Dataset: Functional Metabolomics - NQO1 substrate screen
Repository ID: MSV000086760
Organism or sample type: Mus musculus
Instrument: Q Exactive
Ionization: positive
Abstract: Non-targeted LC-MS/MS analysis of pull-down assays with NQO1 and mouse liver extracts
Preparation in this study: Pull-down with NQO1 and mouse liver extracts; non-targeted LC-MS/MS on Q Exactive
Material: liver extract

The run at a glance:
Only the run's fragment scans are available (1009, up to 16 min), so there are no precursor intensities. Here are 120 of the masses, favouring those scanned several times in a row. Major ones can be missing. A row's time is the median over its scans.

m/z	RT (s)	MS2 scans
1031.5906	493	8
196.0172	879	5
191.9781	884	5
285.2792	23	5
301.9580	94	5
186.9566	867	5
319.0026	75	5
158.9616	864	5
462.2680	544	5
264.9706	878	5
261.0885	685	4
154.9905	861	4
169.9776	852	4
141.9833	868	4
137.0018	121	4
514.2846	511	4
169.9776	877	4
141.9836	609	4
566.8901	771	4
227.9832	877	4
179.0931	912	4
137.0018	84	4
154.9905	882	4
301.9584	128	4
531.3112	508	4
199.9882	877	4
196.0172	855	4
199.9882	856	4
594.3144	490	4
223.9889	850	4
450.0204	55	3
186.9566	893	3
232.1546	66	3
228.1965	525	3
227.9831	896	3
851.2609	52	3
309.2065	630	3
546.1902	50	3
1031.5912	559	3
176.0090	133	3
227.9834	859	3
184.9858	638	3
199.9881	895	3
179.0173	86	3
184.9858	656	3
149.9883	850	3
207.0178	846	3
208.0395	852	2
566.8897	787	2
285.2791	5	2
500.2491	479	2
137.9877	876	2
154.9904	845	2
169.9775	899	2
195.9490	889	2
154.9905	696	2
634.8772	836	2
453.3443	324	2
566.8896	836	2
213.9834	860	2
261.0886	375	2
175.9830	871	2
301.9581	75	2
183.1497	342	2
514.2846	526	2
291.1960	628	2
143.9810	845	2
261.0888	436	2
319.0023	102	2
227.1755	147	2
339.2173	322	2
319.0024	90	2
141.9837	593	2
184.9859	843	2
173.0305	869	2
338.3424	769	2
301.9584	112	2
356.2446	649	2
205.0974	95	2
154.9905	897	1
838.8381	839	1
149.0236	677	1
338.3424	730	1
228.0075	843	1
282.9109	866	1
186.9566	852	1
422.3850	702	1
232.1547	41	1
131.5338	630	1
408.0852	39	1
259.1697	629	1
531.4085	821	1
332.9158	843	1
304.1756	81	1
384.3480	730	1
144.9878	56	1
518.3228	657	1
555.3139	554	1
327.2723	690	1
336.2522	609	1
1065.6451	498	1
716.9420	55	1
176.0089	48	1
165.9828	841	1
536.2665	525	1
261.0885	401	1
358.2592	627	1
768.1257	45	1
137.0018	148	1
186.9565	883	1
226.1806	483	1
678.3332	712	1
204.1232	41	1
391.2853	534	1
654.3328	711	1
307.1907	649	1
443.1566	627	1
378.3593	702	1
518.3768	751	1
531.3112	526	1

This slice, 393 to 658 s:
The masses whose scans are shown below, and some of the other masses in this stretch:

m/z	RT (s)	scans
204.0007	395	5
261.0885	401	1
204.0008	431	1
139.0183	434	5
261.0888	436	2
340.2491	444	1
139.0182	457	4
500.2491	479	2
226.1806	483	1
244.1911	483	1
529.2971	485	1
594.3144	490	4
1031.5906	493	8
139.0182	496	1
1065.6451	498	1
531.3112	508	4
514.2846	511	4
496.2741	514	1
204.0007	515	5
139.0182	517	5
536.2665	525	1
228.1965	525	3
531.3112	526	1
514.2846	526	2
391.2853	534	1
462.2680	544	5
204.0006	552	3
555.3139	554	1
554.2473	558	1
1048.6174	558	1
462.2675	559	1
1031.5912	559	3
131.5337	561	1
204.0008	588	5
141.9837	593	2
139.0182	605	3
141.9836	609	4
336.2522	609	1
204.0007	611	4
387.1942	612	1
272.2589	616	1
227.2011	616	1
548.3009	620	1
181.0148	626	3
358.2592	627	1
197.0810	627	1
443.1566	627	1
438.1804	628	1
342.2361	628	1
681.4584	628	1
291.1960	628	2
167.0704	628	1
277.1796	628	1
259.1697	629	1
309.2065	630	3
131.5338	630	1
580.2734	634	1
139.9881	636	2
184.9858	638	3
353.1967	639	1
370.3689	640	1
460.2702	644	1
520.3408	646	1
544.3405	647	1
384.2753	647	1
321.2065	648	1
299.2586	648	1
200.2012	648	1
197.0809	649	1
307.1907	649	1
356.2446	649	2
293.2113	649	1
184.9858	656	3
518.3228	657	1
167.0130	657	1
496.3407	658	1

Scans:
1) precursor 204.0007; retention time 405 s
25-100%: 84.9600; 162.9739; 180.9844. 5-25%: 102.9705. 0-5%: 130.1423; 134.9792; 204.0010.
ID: Likely inorganic or metal-containing ion.

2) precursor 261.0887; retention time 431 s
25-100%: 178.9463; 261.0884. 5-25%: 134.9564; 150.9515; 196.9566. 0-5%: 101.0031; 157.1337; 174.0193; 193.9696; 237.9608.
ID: Likely inorganic or metal-containing ion.

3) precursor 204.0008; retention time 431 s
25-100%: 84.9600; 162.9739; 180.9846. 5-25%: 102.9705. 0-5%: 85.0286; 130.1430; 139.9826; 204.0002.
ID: Likely inorganic or metal-containing ion.

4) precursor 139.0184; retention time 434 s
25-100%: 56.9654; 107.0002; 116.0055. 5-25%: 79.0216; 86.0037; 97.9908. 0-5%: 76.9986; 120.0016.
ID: Reads as calcium adduct ion (CaC4H7N2O+).

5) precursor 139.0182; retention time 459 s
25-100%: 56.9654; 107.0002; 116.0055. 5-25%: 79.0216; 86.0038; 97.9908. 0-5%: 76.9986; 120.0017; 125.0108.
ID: Reads as calcium adduct ion (CaC4H7N2O+).

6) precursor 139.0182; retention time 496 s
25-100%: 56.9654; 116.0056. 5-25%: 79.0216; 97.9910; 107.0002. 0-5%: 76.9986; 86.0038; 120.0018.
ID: Reads as calcium adduct ion (CaC4H7N2O+).

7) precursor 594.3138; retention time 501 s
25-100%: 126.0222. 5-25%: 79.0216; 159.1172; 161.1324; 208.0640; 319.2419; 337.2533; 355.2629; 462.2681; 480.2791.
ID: Unknown.

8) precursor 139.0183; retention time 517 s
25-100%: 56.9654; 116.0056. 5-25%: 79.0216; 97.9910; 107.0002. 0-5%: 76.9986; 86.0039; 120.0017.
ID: Reads as calcium adduct ion (CaC4H7N2O+).

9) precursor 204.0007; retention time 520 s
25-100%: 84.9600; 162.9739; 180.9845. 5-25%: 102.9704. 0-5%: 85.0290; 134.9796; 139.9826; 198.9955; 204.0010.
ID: Likely inorganic or metal-containing ion.

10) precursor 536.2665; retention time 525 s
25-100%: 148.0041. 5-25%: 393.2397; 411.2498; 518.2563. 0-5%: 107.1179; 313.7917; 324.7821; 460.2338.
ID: Tentatively CC(CCC(=O)NCCS(=O)(=O)O)C1CCC2C3C(O)CC4CC(O)CCC4(C)C3CC(=O)C12C or a related isomer (C26H43NO7S, [M+Na]+). Class: Steroids and steroid derivatives.
Peak assignments:
518.2563 C26H41NNaO6S+

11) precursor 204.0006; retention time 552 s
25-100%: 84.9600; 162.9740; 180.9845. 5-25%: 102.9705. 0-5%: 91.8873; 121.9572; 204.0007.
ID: Likely inorganic or metal-containing ion.

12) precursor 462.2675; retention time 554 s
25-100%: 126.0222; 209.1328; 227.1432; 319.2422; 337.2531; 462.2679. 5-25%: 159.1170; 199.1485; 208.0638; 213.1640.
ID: Ion formula probably C26H40NO4S+. May be an in-source fragment.
Peak assignments:
126.0222 C2H8NO3S+
159.1170 C12H15+
199.1485 C15H19+
208.0638 C7H14NO4S+
209.1328 C16H17+
213.1640 C16H21+
227.1432 C16H19O+
319.2422 C24H31+
337.2531 C24H33O+
462.2679 C26H40NO4S+ (precursor)

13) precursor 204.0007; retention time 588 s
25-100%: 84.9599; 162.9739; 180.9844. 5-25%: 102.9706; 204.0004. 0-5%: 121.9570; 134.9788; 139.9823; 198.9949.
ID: Likely inorganic or metal-containing ion.

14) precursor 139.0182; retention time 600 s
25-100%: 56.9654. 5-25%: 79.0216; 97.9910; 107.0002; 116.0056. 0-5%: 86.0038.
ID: Reads as calcium adduct ion (CaC4H7N2O+).

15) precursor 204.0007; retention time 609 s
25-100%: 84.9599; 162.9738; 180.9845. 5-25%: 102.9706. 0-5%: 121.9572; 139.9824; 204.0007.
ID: Likely inorganic or metal-containing ion.

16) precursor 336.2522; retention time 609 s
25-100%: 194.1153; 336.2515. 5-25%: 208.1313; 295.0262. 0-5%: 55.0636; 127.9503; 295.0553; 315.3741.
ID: Composition C18H35NNaO3+; not identified further. Class: Carboxylic acids and derivatives. This scan alone may not settle the call.
Candidates for C18H35NO3 [M+Na]+, with the chance of each:
N-palmitoylglycine, CCCCCCCCCCCCCCCC(=O)NCC(=O)O: 22%
9-(nonanoylamino)nonanoic Acid, CCCCCCCCC(=O)NCCCCCCCCC(=O)O: 3%
something else: 75%
Peak assignments:
194.1153 C9H17NNaO2+
208.1313 C10H19NNaO2+
336.2515 C18H35NNaO3+ (precursor)

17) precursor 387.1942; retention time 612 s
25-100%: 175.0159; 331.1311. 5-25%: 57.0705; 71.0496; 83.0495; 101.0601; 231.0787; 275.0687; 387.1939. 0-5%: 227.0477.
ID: Ranked ion formulas (unconfirmed): C19H32O6P+ 0.36. Neutral losses: C4H8 to 331.1311.

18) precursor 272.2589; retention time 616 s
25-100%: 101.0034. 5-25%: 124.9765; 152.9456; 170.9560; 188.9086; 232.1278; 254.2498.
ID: Composition C16H34NO2+; not identified further. Much of the strong signal is not assigned to this ion.

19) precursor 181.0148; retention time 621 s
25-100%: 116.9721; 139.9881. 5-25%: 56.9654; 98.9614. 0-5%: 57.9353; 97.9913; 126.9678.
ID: Likely inorganic or metal-containing ion.

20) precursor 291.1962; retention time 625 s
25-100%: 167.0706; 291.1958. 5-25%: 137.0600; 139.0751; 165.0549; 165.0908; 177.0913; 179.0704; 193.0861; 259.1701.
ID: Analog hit: idebenone | COc1c(O)c(C)c(C=CCCCCCCCCO)c(O)c1OC | [M+H-H2O]+ | delta -30.0106 | -CH2O. 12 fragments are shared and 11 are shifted. Ion formula C18H27O3+. The scaffold is a hypothesis.
Peak assignments:
137.0600 C8H9O2+
139.0751 C8H11O2+
167.0706 C9H11O3+
177.0913 C11H13O2+
179.0704 C10H11O3+
193.0861 C11H13O3+
259.1701 C17H23O2+
291.1958 C18H27O3+ (precursor)

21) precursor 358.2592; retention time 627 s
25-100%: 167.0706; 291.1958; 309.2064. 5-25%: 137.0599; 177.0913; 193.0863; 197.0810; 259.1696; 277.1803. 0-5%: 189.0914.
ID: Ranked ion formulas (unconfirmed): C19H36NO5+ 0.85. Under C19H36NO5+: assigned ions: 309.2064 C18H29O4+, 291.1958 C18H27O3+, 277.1803 C17H25O3+, 259.1696 C17H23O2+, 193.0863 C11H13O3+, 189.0914 C12H13O2+, 177.0913 C11H13O2+, 167.0706 C9H11O3+, 137.0599 C8H9O2+.

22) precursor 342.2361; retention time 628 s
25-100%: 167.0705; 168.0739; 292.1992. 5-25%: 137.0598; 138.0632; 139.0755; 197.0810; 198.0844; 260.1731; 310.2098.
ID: Ion formula probably C19H33O5+. The selected precursor is its M+1 isotope peak.

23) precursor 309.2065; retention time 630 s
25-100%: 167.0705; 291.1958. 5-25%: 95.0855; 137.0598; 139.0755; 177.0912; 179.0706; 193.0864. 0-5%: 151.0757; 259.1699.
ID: Ion formula probably C18H29O4+.
Peak assignments:
95.0855 C7H11+
137.0598 C8H9O2+
139.0755 C8H11O2+
151.0757 C9H11O2+
167.0705 C9H11O3+
177.0912 C11H13O2+
179.0706 C10H11O3+
193.0864 C11H13O3+
259.1699 C17H23O2+
291.1958 C18H27O3+

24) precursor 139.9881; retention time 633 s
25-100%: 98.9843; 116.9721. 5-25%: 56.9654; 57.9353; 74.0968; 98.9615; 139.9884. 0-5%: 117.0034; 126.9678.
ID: Likely inorganic or metal-containing ion.

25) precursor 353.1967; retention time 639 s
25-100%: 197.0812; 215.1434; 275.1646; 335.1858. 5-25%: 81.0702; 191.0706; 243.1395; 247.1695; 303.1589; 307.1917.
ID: Likely COC1=C(OC)C(=O)C(CCCCCCCCCC(=O)O)=C(C)C1=O (C19H28O6, [M+H]+).
Candidates for C19H28O6 [M+H]+, with the chance of each:
COC1=C(OC)C(=O)C(CCCCCCCCCC(=O)O)=C(C)C1=O: 77%
something else: 23%
Peak assignments:
81.0702 C6H9+
191.0706 C11H11O3+
197.0812 C10H13O4+ (piece *CC1=C(C)C(=O)C(OC)=C(OC)C1=O)
215.1434 C15H19O+
247.1695 C16H23O2+
275.1646 C17H23O3+
303.1589 C18H23O4+
307.1917 C18H27O4+
335.1858 C19H27O5+

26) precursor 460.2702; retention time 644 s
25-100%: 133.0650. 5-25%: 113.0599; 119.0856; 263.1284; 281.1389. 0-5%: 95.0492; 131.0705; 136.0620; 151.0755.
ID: Ion formula probably C26H38NO6+.
Peak assignments:
113.0599 C6H9O2+
119.0856 C9H11+
131.0705 C6H11O3+
133.0650 C9H9O+
151.0755 C9H11O2+
263.1284 C15H19O4+
281.1389 C15H21O5+

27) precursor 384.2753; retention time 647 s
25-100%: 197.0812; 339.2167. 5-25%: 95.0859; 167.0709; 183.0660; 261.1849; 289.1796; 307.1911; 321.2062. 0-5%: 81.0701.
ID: Composition C21H38NO5+; not identified further.
Candidates for C21H34O5 [M+NH4]+, with the chance of each:
CCOCCCCCCCCCCC1=C(C)C(=O)C(OC)=C(OC)C1=O: 31%
COc1c(O)c(C)c(C=CCCCCCCC(C)(C)CO)c(O)c1OC: 6%
something else: 63%
Peak assignments:
81.0701 C6H9+
95.0859 C7H11+
167.0709 C9H11O3+
183.0660 C9H11O4+
197.0812 C10H13O4+
289.1796 C18H25O3+
307.1911 C18H27O4+
321.2062 C19H29O4+
339.2167 C19H31O5+

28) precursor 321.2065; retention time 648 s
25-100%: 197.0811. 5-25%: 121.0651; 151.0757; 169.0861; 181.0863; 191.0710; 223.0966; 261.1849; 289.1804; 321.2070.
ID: Composition C19H29O4+; not identified further.
Peak assignments:
121.0651 C8H9O+
151.0757 C9H11O2+
169.0861 C9H13O3+
181.0863 C10H13O3+
191.0710 C11H11O3+
197.0811 C10H13O4+
223.0966 C12H15O4+
261.1849 C17H25O2+
289.1804 C18H25O3+
321.2070 C19H29O4+ (precursor)

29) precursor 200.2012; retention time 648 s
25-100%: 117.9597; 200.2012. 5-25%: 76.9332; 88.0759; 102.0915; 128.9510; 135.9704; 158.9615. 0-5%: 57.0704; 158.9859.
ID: Composition C12H26NO+; not identified further.

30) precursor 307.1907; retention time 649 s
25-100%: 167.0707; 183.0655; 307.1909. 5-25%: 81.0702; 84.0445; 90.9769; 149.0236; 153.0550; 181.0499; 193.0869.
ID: Composition C18H27O4+; not identified further.
Candidates, with the chance of each:
COC1=CC(=O)C(OC)=C(CCCCCCCCCCO)C1=O as [M+H-H2O]+: 8%
C=CCCCCCCCCC1=C(OC)C(=O)C=C(OC)C1=O as [M+H]+ (in silico): 7%
COC1=C(OC)C(=O)C(CCCCCCCCCCO)=CC1=O as [M+H-H2O]+: 6%
COC1=CC(=O)C(=O)C(CCCCCCCCCCO)=C1OC as [M+H-H2O]+: 5%
something else: 74%
Peak assignments:
81.0702 C6H9+
149.0236 C8H5O3+
153.0550 C8H9O3+
167.0707 C9H11O3+
181.0499 C9H9O4+
183.0655 C9H11O4+
193.0869 C11H13O3+
307.1909 C18H27O4+ (precursor)

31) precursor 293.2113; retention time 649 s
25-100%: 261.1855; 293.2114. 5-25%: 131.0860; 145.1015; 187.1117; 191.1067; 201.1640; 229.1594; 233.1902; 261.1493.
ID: Ion formula probably C18H29O3+.
Peak assignments:
131.0860 C10H11+
145.1015 C11H13+
191.1067 C12H15O2+
201.1640 C15H21+
229.1594 C16H21O+
233.1902 C16H25O+
261.1855 C17H25O2+
293.2114 C18H29O3+ (precursor)

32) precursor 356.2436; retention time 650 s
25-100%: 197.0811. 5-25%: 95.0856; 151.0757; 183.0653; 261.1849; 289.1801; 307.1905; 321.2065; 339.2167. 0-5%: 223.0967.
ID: Tentatively idebenone, COC1=C(OC)C(=O)C(CCCCCCCCCCO)=C(C)C1=O or a related isomer (C19H30O5, [M+NH4]+).
Peak assignments:
95.0856 C7H11+
151.0757 C9H11O2+
183.0653 C9H11O4+
197.0811 C10H13O4+
261.1849 C17H25O2+
289.1801 C18H25O3+
307.1905 C18H27O4+
321.2065 C19H29O4+
339.2167 C19H31O5+

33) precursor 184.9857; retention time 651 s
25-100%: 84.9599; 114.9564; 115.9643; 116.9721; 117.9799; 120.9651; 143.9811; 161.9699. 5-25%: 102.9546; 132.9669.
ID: Likely inorganic or metal-containing ion.

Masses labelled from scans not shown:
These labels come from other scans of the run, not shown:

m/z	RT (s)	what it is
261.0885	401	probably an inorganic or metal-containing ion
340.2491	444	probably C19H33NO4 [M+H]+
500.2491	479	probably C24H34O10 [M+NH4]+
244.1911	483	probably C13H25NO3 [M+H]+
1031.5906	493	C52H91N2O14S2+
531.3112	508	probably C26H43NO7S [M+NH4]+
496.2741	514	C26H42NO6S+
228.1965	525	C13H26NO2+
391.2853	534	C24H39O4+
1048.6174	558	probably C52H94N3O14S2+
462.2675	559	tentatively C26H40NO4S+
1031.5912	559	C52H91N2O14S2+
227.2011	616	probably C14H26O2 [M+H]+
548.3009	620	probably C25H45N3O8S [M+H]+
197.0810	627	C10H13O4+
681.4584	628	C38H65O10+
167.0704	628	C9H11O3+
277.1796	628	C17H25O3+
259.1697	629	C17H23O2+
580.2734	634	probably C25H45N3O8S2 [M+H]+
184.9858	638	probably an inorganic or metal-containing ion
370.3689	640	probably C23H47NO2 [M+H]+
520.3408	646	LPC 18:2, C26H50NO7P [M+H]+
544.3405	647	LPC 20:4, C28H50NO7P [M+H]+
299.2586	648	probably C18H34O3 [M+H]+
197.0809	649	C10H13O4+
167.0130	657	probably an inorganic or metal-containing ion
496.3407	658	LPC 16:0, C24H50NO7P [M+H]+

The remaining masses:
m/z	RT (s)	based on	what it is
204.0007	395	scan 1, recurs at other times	probably an inorganic or metal-containing ion (perhaps background, or a peak's tail)
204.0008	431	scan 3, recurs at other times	probably an inorganic or metal-containing ion (perhaps background, or a peak's tail)
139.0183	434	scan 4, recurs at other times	probably a calcium adduct ion (perhaps background, or a peak's tail)
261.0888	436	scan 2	probably an inorganic or metal-containing ion
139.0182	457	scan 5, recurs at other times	probably a calcium adduct ion (perhaps background, or a peak's tail)
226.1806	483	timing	probably [M+H-H2O]+ of the molecule that gives 244.1911 (C13H25NO3)
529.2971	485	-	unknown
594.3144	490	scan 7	unknown
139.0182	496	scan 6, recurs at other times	probably a calcium adduct ion (perhaps background, or a peak's tail)
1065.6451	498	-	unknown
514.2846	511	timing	probably [M+H]+ of the molecule that gives 531.3112 (C26H43NO7S)
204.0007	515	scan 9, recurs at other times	probably an inorganic or metal-containing ion (perhaps background, or a peak's tail)
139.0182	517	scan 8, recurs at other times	probably a calcium adduct ion (perhaps background, or a peak's tail)
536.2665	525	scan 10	tentatively CC(CCC(=O)NCCS(=O)(=O)O)C1CCC2C3C(O)CC4CC(O)CCC4(C)C3CC(=O)C12C or an isomer, C26H43NO7S [M+Na]+
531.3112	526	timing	probably [M+NH4]+ of the molecule that gives 536.2665 (C26H43NO7S)
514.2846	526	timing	probably [M+H]+ of the molecule that gives 536.2665 (C26H43NO7S)
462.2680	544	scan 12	tentatively C26H40NO4S+
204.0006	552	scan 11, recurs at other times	probably an inorganic or metal-containing ion (perhaps background, or a peak's tail)
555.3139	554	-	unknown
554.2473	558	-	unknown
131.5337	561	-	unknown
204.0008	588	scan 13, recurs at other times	probably an inorganic or metal-containing ion (perhaps background, or a peak's tail)
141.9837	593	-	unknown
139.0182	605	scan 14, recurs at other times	probably a calcium adduct ion (perhaps background, or a peak's tail)
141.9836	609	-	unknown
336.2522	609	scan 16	probably C18H35NNaO3+
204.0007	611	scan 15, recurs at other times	probably an inorganic or metal-containing ion (perhaps background, or a peak's tail)
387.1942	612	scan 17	unknown
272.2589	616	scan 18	probably C16H34NO2+ (the spectrum may be mixed)
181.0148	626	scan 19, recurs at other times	probably an inorganic or metal-containing ion (perhaps background, or a peak's tail)
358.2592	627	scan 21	unknown
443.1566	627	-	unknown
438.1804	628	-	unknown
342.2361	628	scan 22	perhaps an isotope peak of C19H33O5+
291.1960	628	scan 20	C18H27O3+
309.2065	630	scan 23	tentatively C18H29O4+
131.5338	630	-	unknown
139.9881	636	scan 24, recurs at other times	probably an inorganic or metal-containing ion (perhaps background, or a peak's tail)
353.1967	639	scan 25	likely COC1=C(OC)C(=O)C(CCCCCCCCCC(=O)O)=C(C)C1=O, C19H28O6 [M+H]+
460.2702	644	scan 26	tentatively C26H38NO6+
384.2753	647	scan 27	C21H38NO5+
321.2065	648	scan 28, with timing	probably [M+H-H2O]+ of the molecule that gives 356.2446 (tentatively idebenone or an isomer)
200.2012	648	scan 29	probably C12H26NO+
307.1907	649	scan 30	C18H27O4+
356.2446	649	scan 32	tentatively idebenone or an isomer, C19H30O5 [M+NH4]+
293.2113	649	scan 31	tentatively C18H29O3+
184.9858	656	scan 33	probably an inorganic or metal-containing ion
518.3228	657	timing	probably [M+Na]+ of the molecule that gives 496.3407 (LPC 16:0)

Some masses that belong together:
- At 483 s, 2 masses probably come from one molecule, C13H25NO3: 244.1911 [M+H]+ and 226.1806 [M+H-H2O]+.
- At 508 s, 2 masses probably come from one molecule, C26H43NO7S: 531.3112 [M+NH4]+ and 514.2846 [M+H]+.
- At 525 s, 3 masses probably come from one molecule, tentatively CC(CCC(=O)NCCS(=O)(=O)O)C1CCC2C3C(O)CC4CC(O)CCC4(C)C3CC(=O)C12C or an isomer (C26H43NO7S): 536.2665 [M+Na]+, 514.2846 [M+H]+ and 531.3112 [M+NH4]+.
- At 649 s, 2 masses probably come from one molecule, tentatively idebenone or an isomer (C19H30O5): 356.2446 [M+NH4]+ and 321.2065 [M+H-H2O]+.
- At 658 s, 2 masses probably come from one molecule, LPC 16:0 (C24H50NO7P): 496.3407 [M+H]+ and 518.3228 [M+Na]+.